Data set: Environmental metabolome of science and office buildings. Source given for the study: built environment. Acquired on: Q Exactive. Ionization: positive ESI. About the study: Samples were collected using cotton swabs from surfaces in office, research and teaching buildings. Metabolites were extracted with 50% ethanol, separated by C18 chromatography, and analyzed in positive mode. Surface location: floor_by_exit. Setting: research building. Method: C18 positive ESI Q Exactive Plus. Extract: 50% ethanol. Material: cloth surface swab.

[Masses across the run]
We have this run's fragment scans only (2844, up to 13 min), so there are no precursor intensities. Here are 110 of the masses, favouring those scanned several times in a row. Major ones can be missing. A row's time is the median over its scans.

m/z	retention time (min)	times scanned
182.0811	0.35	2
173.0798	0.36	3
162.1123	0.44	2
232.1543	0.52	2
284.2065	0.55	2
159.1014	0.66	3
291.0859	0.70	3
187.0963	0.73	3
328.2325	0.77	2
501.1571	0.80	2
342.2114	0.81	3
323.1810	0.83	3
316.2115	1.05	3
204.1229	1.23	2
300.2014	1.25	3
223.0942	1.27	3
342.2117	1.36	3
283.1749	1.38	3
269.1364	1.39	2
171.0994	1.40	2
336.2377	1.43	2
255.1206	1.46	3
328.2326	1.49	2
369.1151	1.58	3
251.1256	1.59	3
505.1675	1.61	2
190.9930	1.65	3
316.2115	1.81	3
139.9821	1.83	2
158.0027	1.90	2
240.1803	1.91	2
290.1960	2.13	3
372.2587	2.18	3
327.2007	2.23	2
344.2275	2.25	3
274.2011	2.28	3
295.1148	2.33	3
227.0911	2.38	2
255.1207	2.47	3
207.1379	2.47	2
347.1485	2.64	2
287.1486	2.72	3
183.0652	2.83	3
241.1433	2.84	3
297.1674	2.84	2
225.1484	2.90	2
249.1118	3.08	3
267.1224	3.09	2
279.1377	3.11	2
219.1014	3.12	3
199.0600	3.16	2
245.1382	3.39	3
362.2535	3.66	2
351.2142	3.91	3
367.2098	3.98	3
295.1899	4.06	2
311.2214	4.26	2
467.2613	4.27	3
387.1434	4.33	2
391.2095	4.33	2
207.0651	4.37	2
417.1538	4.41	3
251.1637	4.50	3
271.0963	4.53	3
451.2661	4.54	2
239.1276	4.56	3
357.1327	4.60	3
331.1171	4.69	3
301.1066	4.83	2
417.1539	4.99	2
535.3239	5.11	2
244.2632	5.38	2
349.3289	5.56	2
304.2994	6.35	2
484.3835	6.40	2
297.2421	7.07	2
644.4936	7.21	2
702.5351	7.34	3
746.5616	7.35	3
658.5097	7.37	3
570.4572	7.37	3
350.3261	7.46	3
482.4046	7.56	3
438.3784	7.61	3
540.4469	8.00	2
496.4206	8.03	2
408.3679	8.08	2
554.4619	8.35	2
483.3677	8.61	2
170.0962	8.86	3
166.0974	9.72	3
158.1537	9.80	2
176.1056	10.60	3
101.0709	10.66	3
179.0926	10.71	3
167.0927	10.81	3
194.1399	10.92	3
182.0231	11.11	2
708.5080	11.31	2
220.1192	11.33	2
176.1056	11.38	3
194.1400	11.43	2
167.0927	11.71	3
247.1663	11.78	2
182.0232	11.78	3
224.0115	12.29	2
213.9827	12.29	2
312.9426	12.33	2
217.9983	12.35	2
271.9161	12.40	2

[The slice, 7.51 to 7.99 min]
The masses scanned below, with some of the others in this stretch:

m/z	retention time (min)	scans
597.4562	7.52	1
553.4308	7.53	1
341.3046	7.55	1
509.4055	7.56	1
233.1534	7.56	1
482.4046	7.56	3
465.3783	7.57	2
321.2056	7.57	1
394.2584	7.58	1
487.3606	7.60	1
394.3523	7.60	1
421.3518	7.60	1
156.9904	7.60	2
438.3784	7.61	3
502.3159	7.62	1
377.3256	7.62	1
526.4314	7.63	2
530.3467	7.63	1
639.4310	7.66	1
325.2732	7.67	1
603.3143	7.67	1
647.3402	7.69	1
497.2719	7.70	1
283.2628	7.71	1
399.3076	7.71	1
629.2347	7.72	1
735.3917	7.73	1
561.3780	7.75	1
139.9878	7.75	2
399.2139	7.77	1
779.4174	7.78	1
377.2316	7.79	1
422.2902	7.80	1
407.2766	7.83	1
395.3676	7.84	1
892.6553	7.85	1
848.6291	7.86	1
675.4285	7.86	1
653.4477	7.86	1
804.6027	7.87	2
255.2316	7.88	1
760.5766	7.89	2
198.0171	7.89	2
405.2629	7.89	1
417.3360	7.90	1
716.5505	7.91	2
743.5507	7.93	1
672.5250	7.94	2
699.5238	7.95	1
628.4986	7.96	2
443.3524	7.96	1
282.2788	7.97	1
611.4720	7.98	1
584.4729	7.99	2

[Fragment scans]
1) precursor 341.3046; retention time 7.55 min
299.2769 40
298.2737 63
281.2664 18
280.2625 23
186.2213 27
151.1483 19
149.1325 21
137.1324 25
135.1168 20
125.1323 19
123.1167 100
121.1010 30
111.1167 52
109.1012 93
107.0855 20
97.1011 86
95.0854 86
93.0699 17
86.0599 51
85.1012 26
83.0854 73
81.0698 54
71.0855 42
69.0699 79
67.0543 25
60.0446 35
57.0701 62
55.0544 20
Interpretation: The ion is C21H41O3+. Confidence 1.00.
Annotated peaks:
  55.0544 C4H7+
  57.0701 C4H9+
  67.0543 C5H7+
  69.0699 C5H9+
  71.0855 C5H11+
  81.0698 C6H9+
  83.0854 C6H11+
  85.1012 C6H13+
  93.0699 C7H9+
  95.0854 C7H11+
  97.1011 C7H13+
  107.0855 C8H11+
  109.1012 C8H13+
  111.1167 C8H15+
  121.1010 C9H13+
  123.1167 C9H15+
  125.1323 C9H17+
  135.1168 C10H15+
  137.1324 C10H17+
  149.1325 C11H17+
  151.1483 C11H19+

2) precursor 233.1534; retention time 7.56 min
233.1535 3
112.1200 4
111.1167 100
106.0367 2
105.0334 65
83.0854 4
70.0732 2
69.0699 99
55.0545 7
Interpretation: The ion is C15H21O2+. Confidence 1.00.
Annotated peaks:
  55.0545 C4H7+
  69.0699 C5H9+
  83.0854 C6H11+
  105.0334 C7H5O+
  111.1167 C8H15+
  233.1535 C15H21O2+ precursor

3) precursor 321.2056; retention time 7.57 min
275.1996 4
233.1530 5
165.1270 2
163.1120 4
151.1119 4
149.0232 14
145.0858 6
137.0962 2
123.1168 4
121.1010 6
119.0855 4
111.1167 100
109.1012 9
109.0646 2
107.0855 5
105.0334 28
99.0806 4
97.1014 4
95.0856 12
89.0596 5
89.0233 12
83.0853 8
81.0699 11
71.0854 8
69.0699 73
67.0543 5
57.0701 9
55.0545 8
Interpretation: Likely formula C19H28O4 ([M+H]+, ion C19H29O4+). Confidence 0.98.
Possible structures for C19H28O4 [M+H]+ (probability):
  CC(C)C(=O)OCC(C)(C)C(OC(=O)c1ccccc1)C(C)C (44%)
  [2,2,4-trimethyl-1-(2-methylpropanoyloxy)pentyl] benzoate, CC(C)CC(C)(C)C(OC(=O)c1ccccc1)OC(=O)C(C)C (3%)
  [2,2,4-trimethyl-3-(2-methylpropanoyloxy)pentyl] benzoate, CC(C)C(=O)OC(C(C)C)C(C)(C)COC(=O)c1ccccc1 (in silico) (3%)
  not listed (50%)
Annotated peaks:
  55.0545 C4H7+
  57.0701 C4H9+
  67.0543 C5H7+
  69.0699 C5H9+
  71.0854 C5H11+
  81.0699 C6H9+
  83.0853 C6H11+
  89.0233 C3H5O3+
  95.0856 C7H11+
  105.0334 C7H5O+
  107.0855 C8H11+
  109.1012 C8H13+
  111.1167 C8H15+
  121.1010 C9H13+
  145.0858 C7H13O3+
  149.0232 C8H5O3+
  151.1119 C10H15O+
  233.1530 C15H21O2+ (loss of C4H8O2)

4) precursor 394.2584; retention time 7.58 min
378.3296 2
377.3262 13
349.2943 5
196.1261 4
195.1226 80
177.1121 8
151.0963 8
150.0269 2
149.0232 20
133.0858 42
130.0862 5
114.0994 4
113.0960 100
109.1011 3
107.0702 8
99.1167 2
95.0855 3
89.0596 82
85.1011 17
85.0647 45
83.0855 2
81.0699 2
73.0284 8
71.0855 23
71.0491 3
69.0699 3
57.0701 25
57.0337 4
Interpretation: Likely formula C22H32O5 ([M+NH4]+, ion C22H36NO5+). Confidence 0.81.
Annotated peaks:
  57.0701 C4H9+
  71.0855 C5H11+
  73.0284 C3H5O2+
  85.0647 C5H9O+
  85.1011 C6H13+
  107.0702 C4H11O3+
  113.0960 C7H13O+
  149.0232 C8H5O3+
  151.0963 C6H15O4+
  195.1226 C8H19O5+

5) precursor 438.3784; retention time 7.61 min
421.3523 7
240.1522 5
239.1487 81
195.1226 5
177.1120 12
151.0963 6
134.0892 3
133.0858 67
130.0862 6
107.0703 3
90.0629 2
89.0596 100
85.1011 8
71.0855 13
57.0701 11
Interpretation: Likely formula C23H48O6 ([M+NH4]+, ion C23H52NO6+). Confidence 0.89. Likely class: Organooxygen compounds.
Possible structures for C23H48O6 [M+NH4]+ (probability):
  2-[2-[2-[2-(2-tridecoxyethoxy)ethoxy]ethoxy]ethoxy]ethanol, CCCCCCCCCCCCCOCCOCCOCCOCCOCCO (13%)
  CCCCCCCCCCCC(C)OCCOCCOCCOCCOCCO (in silico) (8%)
  CCCCCCCC(CCCCC)OCCOCCOCCOCCOCCO (3%)
  not listed (76%)
Annotated peaks:
  57.0701 C4H9+
  71.0855 C5H11+
  85.1011 C6H13+
  151.0963 C6H15O4+
  195.1226 C8H19O5+
  239.1487 C10H23O6+
  421.3523 C23H49O6+ (loss of NH3)

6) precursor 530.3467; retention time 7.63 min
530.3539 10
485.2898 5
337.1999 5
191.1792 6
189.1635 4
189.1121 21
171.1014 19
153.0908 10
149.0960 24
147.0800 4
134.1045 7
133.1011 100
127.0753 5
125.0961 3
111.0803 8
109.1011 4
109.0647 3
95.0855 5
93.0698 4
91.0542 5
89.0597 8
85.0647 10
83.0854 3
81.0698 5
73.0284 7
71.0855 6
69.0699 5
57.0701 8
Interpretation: The ion is C31H48NO6+. Confidence 0.97. Likely class: Benzene and substituted derivatives.
Annotated peaks:
  57.0701 C4H9+
  69.0699 C5H9+
  71.0855 C5H11+
  73.0284 C3H5O2+
  81.0698 C6H9+
  85.0647 C5H9O+
  91.0542 C7H7+
  95.0855 C7H11+
  111.0803 C7H11O+
  127.0753 C7H11O2+
  133.1011 C10H13+
  147.0800 C10H11O+
  149.0960 C10H13O+
  153.0908 C9H13O2+
  171.1014 C9H15O3+
  189.1121 C9H17O4+
  189.1635 C14H21+
  191.1792 C14H23+
  337.1999 C19H29O5+
  485.2898 C29H41O6+ (loss of C2H7N)

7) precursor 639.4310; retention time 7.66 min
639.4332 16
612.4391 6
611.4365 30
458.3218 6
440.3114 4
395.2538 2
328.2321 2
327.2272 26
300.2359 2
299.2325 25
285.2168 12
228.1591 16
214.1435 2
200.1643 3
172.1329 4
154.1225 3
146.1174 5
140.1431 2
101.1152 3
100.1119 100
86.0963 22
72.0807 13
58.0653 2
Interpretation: Likely formula C33H58N4O8 ([M+H]+, ion C33H59N4O8+). Confidence 0.99. Likely class: Peptidomimetics.
Annotated peaks:
  72.0807 C4H10N+
  86.0963 C5H12N+
  100.1119 C6H14N+
  146.1174 C7H16NO2+
  172.1329 C9H18NO2+
  228.1591 C12H22NO3+
  285.2168 C15H29N2O3+
  299.2325 C16H31N2O3+
  327.2272 C17H31N2O4+
  458.3218 C23H44N3O6+
  611.4365 C32H59N4O7+ (loss of CO)
  639.4332 C33H59N4O8+ precursor

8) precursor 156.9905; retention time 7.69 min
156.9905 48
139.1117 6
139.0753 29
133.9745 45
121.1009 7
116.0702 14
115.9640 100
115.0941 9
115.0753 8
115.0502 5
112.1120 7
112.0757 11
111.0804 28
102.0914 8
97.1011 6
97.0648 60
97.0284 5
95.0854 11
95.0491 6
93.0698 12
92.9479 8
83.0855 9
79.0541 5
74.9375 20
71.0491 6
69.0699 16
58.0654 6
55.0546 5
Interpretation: Reads as inorganic or metal-containing ion. A better scan would help confirm this. Confidence 0.78.

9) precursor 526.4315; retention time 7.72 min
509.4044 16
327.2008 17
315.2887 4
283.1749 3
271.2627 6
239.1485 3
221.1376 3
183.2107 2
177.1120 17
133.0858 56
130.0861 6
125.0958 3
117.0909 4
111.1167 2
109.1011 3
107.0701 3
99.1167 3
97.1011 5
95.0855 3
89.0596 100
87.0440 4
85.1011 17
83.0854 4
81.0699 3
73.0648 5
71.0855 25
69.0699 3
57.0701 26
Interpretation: [M+NH4]+ of C27H56O8; a weak lead is CCCCCCCCCCCCCOCCOCCOCCOCCOCCOCCOCCO or something close to it. Confidence 0.68.
Annotated peaks:
  57.0701 C4H9+
  71.0855 C5H11+
  73.0648 C4H9O+
  85.1011 C6H13+
  87.0440 C4H7O2+
  97.1011 C7H13+
  117.0909 C6H13O2+
  271.2627 C17H35O2+
  327.2008 C14H31O8+
  509.4044 C27H57O8+ (loss of NH3)

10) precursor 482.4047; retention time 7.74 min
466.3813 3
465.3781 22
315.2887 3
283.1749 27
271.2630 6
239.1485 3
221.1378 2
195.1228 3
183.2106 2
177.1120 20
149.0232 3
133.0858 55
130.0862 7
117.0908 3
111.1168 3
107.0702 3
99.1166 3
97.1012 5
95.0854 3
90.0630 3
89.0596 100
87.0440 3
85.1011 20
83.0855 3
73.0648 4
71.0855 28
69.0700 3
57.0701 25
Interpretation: Likely formula C25H52O7 ([M+NH4]+, ion C25H56NO7+). A better scan would help confirm this. Confidence 0.83.
Possible structures for C25H52O7 [M+NH4]+ (probability):
  CCCCCCCCCCCCCOCCOCCOCCOCCOCCOCCO (24%)
  CCCCCCCCCCCC(C)OCCOCCOCCOCCOCCOCCO (in silico) (5%)
  not listed (71%)
Annotated peaks:
  57.0701 C4H9+
  71.0855 C5H11+
  73.0648 C4H9O+
  85.1011 C6H13+
  97.1012 C7H13+
  283.1749 C12H27O7+
  465.3781 C25H53O7+ (loss of NH3)

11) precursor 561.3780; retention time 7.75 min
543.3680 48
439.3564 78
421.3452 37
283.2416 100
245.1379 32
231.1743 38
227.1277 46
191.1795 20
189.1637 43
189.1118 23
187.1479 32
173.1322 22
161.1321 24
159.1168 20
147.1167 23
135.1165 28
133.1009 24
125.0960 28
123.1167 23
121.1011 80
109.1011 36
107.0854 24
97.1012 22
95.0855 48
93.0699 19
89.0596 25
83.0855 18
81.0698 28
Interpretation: The ion is C33H53O7+. Confidence 0.93.
Annotated peaks:
  81.0698 C6H9+
  83.0855 C6H11+
  93.0699 C7H9+
  95.0855 C7H11+
  97.1012 C7H13+
  107.0854 C8H11+
  109.1011 C8H13+
  121.1011 C9H13+
  123.1167 C9H15+
  125.0960 C8H13O+
  133.1009 C10H13+
  135.1165 C10H15+
  147.1167 C11H15+
  159.1168 C12H15+
  161.1321 C12H17+
  173.1322 C13H17+
  187.1479 C14H19+
  189.1118 C9H17O4+
  189.1637 C14H21+
  191.1795 C14H23+
  227.1277 C12H19O4+
  231.1743 C16H23O+
  245.1379 C12H21O5+
  283.2416 C21H31+
  421.3452 C30H45O+
  439.3564 C30H47O2+
  543.3680 C33H51O6+ (loss of H2O)

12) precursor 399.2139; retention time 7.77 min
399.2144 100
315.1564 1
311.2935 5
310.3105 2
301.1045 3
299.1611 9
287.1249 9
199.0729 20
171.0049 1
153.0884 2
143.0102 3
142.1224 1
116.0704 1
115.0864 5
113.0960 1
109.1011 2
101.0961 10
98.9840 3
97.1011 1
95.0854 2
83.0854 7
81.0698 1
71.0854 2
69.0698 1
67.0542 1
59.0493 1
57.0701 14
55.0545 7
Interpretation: Likely formula C22H32O5 ([M+Na]+, ion C22H32NaO5+). Another ion of the same compound would help confirm this. Confidence 0.89.
Annotated peaks:
  55.0545 C4H7+
  57.0701 C4H9+
  59.0493 C3H7O+
  67.0542 C5H7+
  69.0698 C5H9+
  71.0854 C5H11+
  81.0698 C6H9+
  83.0854 C6H11+
  95.0854 C7H11+
  97.1011 C7H13+
  101.0961 C6H13O+
  109.1011 C8H13+
  113.0960 C7H13O+
  143.0102 C7H4NaO2+
  153.0884 C7H14NaO2+
  199.0729 C11H12NaO2+
  287.1249 C15H20NaO4+
  299.1611 C17H24NaO3+
  301.1045 C15H18NaO5+ (loss of C7H14)
  315.1564 C17H24NaO4+ (loss of C5H8O)
  399.2144 C22H32NaO5+ precursor

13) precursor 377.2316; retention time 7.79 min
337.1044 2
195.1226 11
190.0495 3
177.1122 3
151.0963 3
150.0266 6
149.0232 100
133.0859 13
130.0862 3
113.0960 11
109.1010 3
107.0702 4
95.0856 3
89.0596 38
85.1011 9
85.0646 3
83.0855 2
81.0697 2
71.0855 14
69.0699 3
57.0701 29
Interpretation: Comes out with scan 12, and together they fit one molecule, C22H32O5, as [M+Na]+ there and [M+H]+ here. The ion is then C22H33O5+.
Annotated peaks:
  57.0701 C4H9+
  71.0855 C5H11+
  85.1011 C6H13+
  113.0960 C7H13O+
  149.0232 C8H5O3+
  195.1226 C8H19O5+

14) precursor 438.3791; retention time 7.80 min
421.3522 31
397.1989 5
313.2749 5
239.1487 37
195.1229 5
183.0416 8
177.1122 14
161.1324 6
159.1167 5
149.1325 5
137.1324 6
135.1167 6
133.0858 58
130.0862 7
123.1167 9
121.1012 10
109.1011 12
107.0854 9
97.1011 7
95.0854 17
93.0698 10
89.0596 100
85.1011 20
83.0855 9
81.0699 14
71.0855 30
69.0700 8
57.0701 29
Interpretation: Likely formula C23H48O6 ([M+NH4]+, ion C23H52NO6+). Confidence 0.91. Likely class: Organooxygen compounds. A better scan would help confirm this.
Annotated peaks:
  57.0701 C4H9+
  69.0700 C5H9+
  71.0855 C5H11+
  81.0699 C6H9+
  83.0855 C6H11+
  85.1011 C6H13+
  93.0698 C7H9+
  95.0854 C7H11+
  97.1011 C7H13+
  107.0854 C8H11+
  109.1011 C8H13+
  121.1012 C9H13+
  123.1167 C9H15+
  135.1167 C10H15+
  137.1324 C10H17+
  149.1325 C11H17+
  159.1167 C12H15+
  161.1324 C12H17+
  195.1229 C8H19O5+
  239.1487 C10H23O6+
  421.3522 C23H49O6+ (loss of NH3)

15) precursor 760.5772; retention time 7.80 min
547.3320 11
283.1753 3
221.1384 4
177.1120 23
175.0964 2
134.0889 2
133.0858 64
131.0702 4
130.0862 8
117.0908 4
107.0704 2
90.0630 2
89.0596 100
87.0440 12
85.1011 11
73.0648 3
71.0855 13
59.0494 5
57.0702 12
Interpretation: [M+NH4]+ of C38H78O13; a weak lead is CCCCCCCCCCCCCCOCCOCCOCCOCCOCCOCCOCCOCCOCCOCCOCCOCCO or something close to it. Confidence 0.51.
Annotated peaks:
  57.0702 C4H9+
  59.0494 C3H7O+
  71.0855 C5H11+
  85.1011 C6H13+
  87.0440 C4H7O2+
  89.0596 C4H9O2+
  131.0702 C6H11O3+
  133.0858 C6H13O3+
  177.1120 C8H17O4+
  547.3320 C24H51O13+

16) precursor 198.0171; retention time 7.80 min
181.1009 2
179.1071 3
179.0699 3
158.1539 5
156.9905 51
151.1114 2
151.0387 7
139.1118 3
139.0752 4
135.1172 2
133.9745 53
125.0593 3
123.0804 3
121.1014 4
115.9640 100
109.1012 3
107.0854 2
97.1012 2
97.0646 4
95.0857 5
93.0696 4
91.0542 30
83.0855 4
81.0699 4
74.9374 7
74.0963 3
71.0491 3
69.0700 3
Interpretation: Formula: undetermined. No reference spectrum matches.

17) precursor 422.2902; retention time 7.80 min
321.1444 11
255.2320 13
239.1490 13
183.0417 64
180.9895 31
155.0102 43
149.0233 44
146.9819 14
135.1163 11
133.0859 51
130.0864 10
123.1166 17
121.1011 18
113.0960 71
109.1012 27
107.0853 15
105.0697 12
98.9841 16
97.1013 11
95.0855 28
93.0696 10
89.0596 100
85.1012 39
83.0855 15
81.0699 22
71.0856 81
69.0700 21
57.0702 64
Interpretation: Best ion formula, uncertain: C24H40NO5+. Confidence 0.57.
Annotated peaks:
  57.0702 C4H9+
  69.0700 C5H9+
  71.0856 C5H11+
  81.0699 C6H9+
  83.0855 C6H11+
  85.1012 C6H13+
  93.0696 C7H9+
  95.0855 C7H11+
  97.1013 C7H13+
  105.0697 C8H9+
  107.0853 C8H11+
  109.1012 C8H13+
  113.0960 C7H13O+
  121.1011 C9H13+
  123.1166 C9H15+
  130.0864 C6H12NO2+
  135.1163 C10H15+
  149.0233 C8H5O3+
  255.2320 C16H31O2+

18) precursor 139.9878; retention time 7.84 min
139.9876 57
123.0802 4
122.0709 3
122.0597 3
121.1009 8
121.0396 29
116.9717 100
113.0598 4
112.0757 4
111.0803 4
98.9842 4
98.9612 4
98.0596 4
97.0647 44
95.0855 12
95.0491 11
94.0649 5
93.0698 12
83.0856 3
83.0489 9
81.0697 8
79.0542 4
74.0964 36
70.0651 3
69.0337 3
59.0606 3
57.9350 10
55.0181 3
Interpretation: Reads as inorganic or metal-containing ion. A better scan would help confirm this. Confidence 0.78.

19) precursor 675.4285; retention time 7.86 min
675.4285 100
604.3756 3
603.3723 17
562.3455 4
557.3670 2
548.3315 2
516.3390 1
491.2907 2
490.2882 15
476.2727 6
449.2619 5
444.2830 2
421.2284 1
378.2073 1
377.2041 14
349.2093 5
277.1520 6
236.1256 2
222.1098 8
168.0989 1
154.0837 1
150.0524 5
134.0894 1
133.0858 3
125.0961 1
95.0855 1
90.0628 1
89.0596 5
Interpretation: Likely formula C34H60N4O8 ([M+Na]+, ion C34H60N4NaO8+). Confidence 0.87. Likely class: Peptidomimetics. A better scan would help confirm this.
Possible structures for C34H60N4O8 [M+Na]+ (probability):
  CC(C)CC1NC(=O)C(C(C)C)NC(=O)C(C(C)C)OC(=O)C(CC(C)C)N(C)C(=O)C(C(C)C)NC(=O)C(CC(C)C)OC1=O (5%)
  Sporidesmolide II, CCC(C)C1N=C(O)C(C(C)C)OC(=O)C(CC(C)C)N(C)C(=O)C(C(C)C)N=C(O)C(C(C)C)OC(=O)C(CC(C)C)N=C1O (4%)
  CC(C)CC1C(=O)OC(C(C)C)C(=O)NC(C(C)C)C(=O)N(C)C(CC(C)C)C(=O)OC(C(C)C)C(=O)NC(C(C)C)C(=O)N1C (in silico) (3%)
  not listed (88%)
Annotated peaks:
  95.0855 C7H11+
  125.0961 C8H13O+
  150.0524 C6H9NNaO2+
  154.0837 C6H13NNaO2+
  168.0989 C7H15NNaO2+
  222.1098 C10H17NNaO3+
  236.1256 C11H19NNaO3+
  277.1520 C13H22N2NaO3+
  349.2093 C17H30N2NaO4+
  377.2041 C18H30N2NaO5+
  421.2284 C17H33N4O8+
  444.2830 C23H39N3NaO4+
  449.2619 C22H38N2NaO6+
  476.2727 C23H39N3NaO6+
  490.2882 C24H41N3NaO6+
  516.3390 C27H47N3NaO5+
  557.3670 C29H50N4NaO5+
  562.3455 C28H49N3NaO7+
  603.3723 C30H52N4NaO7+ (loss of C4H8O)
  675.4285 C34H60N4NaO8+ precursor

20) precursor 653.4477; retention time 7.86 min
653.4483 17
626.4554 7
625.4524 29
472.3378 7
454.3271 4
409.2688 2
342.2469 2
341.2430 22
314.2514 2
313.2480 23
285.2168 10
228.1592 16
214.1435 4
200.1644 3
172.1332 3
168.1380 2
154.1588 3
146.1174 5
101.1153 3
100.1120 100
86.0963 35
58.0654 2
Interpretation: Elutes with scan 19, and together they fit one molecule, C34H60N4O8, as [M+Na]+ there and [M+H]+ here. [M+H]+ of C34H60N4O8; a weak lead is Sporidesmolide II, CCC(C)C1N=C(O)C(C(C)C)OC(=O)C(CC(C)C)N(C)C(=O)C(C(C)C)N=C(O)C(C(C)C)OC(=O)C(CC(C)C)N=C1O or something close to it. Confidence 0.61. Likely class: Peptidomimetics.
Annotated peaks:
  86.0963 C5H12N+
  100.1120 C6H14N+
  146.1174 C7H16NO2+
  228.1592 C12H22NO3+
  285.2168 C15H29N2O3+
  313.2480 C17H33N2O3+
  341.2430 C18H33N2O4+
  472.3378 C24H46N3O6+
  625.4524 C33H61N4O7+ (loss of CO)
  653.4483 C34H61N4O8+ precursor

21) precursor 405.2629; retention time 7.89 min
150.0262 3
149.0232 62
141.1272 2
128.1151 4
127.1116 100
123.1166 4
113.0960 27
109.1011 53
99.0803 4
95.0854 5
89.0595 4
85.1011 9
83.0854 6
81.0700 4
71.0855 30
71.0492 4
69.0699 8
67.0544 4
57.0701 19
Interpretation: Likely formula C24H36O5 ([M+H]+, ion C24H37O5+). Confidence 0.96.
Annotated peaks:
  57.0701 C4H9+
  69.0699 C5H9+
  71.0855 C5H11+
  83.0854 C6H11+
  85.1011 C6H13+
  95.0854 C7H11+
  109.1011 C8H13+
  113.0960 C7H13O+
  123.1166 C9H15+
  127.1116 C8H15O+
  149.0232 C8H5O3+

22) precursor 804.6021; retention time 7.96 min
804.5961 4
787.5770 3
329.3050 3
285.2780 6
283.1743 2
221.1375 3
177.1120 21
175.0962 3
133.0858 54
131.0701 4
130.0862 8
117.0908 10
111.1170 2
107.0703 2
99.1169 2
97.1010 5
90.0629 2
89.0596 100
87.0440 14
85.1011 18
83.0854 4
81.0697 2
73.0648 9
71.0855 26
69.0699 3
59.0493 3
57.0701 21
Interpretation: Likely formula C40H82O14 ([M+NH4]+, ion C40H86NO14+). Confidence 0.90. Likely class: Organooxygen compounds.
Possible structures for C40H82O14 [M+NH4]+ (probability):
  CCCCCCCCCCCCCCOCCOCCOCCOCCOCCOCCOCCOCCOCCOCCOCCOCCOCCO (49%)
  not listed (51%)
Annotated peaks:
  57.0701 C4H9+
  71.0855 C5H11+
  73.0648 C4H9O+
  83.0854 C6H11+
  85.1011 C6H13+
  87.0440 C4H7O2+
  89.0596 C4H9O2+
  97.1010 C7H13+
  117.0908 C6H13O2+
  133.0858 C6H13O3+
  177.1120 C8H17O4+
  285.2780 C18H37O2+
  804.5961 C40H86NO14+ precursor

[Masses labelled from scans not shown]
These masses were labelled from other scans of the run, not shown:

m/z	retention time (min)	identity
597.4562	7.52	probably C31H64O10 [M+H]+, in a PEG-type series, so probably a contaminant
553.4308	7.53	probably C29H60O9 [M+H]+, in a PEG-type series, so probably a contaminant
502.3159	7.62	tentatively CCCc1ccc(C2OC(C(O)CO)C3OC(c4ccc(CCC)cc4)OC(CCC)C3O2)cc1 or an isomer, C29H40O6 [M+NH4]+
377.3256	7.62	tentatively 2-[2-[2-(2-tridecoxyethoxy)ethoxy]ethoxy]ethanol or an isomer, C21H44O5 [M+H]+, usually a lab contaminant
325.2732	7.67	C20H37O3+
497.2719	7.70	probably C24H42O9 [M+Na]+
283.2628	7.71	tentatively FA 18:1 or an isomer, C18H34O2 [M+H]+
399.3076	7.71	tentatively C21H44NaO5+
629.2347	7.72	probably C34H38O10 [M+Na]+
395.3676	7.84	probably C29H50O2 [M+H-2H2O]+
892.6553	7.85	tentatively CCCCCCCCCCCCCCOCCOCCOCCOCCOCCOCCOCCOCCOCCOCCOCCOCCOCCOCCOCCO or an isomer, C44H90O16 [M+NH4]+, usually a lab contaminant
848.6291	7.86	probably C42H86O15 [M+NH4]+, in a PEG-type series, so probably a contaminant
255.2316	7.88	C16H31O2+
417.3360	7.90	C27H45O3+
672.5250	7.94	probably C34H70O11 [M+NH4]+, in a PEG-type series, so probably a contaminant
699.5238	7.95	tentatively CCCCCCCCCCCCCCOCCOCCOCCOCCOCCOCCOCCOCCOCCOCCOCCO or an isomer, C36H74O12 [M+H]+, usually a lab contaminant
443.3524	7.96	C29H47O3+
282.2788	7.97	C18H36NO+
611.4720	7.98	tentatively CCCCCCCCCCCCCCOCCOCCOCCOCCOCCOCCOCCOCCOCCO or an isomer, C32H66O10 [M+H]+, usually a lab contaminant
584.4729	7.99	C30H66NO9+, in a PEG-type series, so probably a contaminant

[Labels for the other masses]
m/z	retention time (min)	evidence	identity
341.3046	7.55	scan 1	C21H41O3+
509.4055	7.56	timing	probably [M+H]+ of the molecule that gives 526.4314 (tentatively CCCCCCCCCCCCCOCCOCCOCCOCCOCCOCCOCCO or an isomer), usually a lab contaminant
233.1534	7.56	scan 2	C15H21O2+
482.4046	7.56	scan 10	probably C25H52O7 [M+NH4]+, in a PEG-type series, so probably a contaminant
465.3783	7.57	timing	probably [M+H]+ of the molecule that gives 482.4046 (C25H52O7), in a PEG-type series, so probably a contaminant
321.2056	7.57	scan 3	probably C19H28O4 [M+H]+
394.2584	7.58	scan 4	probably C22H32O5 [M+NH4]+
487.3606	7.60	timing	probably [M+Na]+ of the molecule that gives 482.4046 (C25H52O7), in a PEG-type series, so probably a contaminant
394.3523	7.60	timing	probably [M+NH4]+ of the molecule that gives 377.3256 (C21H44O5), usually a lab contaminant
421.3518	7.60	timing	probably [M+H]+ of the molecule that gives 438.3784 (C23H48O6), in a PEG-type series, so probably a contaminant
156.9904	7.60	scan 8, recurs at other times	probably an inorganic or metal-containing ion (perhaps background, or a peak's tail)
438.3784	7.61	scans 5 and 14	probably C23H48O6 [M+NH4]+, in a PEG-type series, so probably a contaminant
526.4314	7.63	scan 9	tentatively CCCCCCCCCCCCCOCCOCCOCCOCCOCCOCCOCCO or an isomer, C27H56O8 [M+NH4]+, usually a lab contaminant
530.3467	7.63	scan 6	C31H48NO6+
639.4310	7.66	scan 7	probably C33H58N4O8 [M+H]+
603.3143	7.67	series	probably an ethoxylated polymer, one of a series with steps of C2H4O
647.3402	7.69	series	probably an ethoxylated polymer, one of a series with steps of C2H4O
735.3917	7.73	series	probably an ethoxylated polymer, one of a series with steps of C2H4O
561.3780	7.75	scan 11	C33H53O7+
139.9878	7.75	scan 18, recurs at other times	probably an inorganic or metal-containing ion (perhaps background, or a peak's tail)
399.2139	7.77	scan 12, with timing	probably [M+Na]+ of the molecule that gives 377.2316 (C22H32O5)
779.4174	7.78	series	probably an ethoxylated polymer, one of a series with steps of C2H4O
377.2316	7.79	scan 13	probably C22H32O5 [M+H]+
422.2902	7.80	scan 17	tentatively C24H40NO5+
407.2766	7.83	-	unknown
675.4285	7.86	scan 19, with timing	probably [M+Na]+ of the molecule that gives 653.4477 (tentatively Sporidesmolide II or an isomer)
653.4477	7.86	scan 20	tentatively Sporidesmolide II or an isomer, C34H60N4O8 [M+H]+
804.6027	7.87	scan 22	probably C40H82O14 [M+NH4]+, in a PEG-type series, so probably a contaminant
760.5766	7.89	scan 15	tentatively CCCCCCCCCCCCCCOCCOCCOCCOCCOCCOCCOCCOCCOCCOCCOCCOCCO or an isomer, C38H78O13 [M+NH4]+, usually a lab contaminant
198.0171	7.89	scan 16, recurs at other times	unknown (perhaps background, or a peak's tail)
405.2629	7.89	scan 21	probably C24H36O5 [M+H]+
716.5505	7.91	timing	probably [M+NH4]+ of the molecule that gives 699.5238 (C36H74O12), usually a lab contaminant
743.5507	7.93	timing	probably [M+H]+ of the molecule that gives 760.5766 (C38H78O13), usually a lab contaminant
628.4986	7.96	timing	probably [M+NH4]+ of the molecule that gives 611.4720 (tentatively CCCCCCCCCCCCCCOCCOCCOCCOCCOCCOCCOCCOCCOCCO or an isomer), usually a lab contaminant

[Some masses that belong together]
- At 7.56 min, 3 masses probably come from one molecule, C25H52O7, in a PEG-type series, so probably a contaminant: 482.4046 [M+NH4]+, 465.3783 [M+H]+ and 487.3606 [M+Na]+.
- At 7.61 min, 2 masses probably come from one molecule, C23H48O6, in a PEG-type series, so probably a contaminant: 438.3784 [M+NH4]+ and 421.3518 [M+H]+.
- At 7.62 min, 2 masses probably come from one molecule, tentatively 2-[2-[2-(2-tridecoxyethoxy)ethoxy]ethoxy]ethanol or an isomer (C21H44O5), usually a lab contaminant: 377.3256 [M+H]+ and 394.3523 [M+NH4]+.
- At 7.63 min, 2 masses probably come from one molecule, tentatively CCCCCCCCCCCCCOCCOCCOCCOCCOCCOCCOCCO or an isomer (C27H56O8), usually a lab contaminant: 526.4314 [M+NH4]+ and 509.4055 [M+H]+.
- At 7.79 min, 2 masses probably come from one molecule, C22H32O5: 377.2316 [M+H]+ and 399.2139 [M+Na]+.
- At 7.86 min, 2 masses probably come from one molecule, tentatively Sporidesmolide II or an isomer (C34H60N4O8): 653.4477 [M+H]+ and 675.4285 [M+Na]+.
- At 7.89 min, 2 masses probably come from one molecule, tentatively CCCCCCCCCCCCCCOCCOCCOCCOCCOCCOCCOCCOCCOCCOCCOCCOCCO or an isomer (C38H78O13), usually a lab contaminant: 760.5766 [M+NH4]+ and 743.5507 [M+H]+.
- At 7.95 min, 2 masses probably come from one molecule, tentatively CCCCCCCCCCCCCCOCCOCCOCCOCCOCCOCCOCCOCCOCCOCCOCCO or an isomer (C36H74O12), usually a lab contaminant: 699.5238 [M+H]+ and 716.5505 [M+NH4]+.
- At 7.98 min, 2 masses probably come from one molecule, tentatively CCCCCCCCCCCCCCOCCOCCOCCOCCOCCOCCOCCOCCOCCO or an isomer (C32H66O10), usually a lab contaminant: 611.4720 [M+H]+ and 628.4986 [M+NH4]+.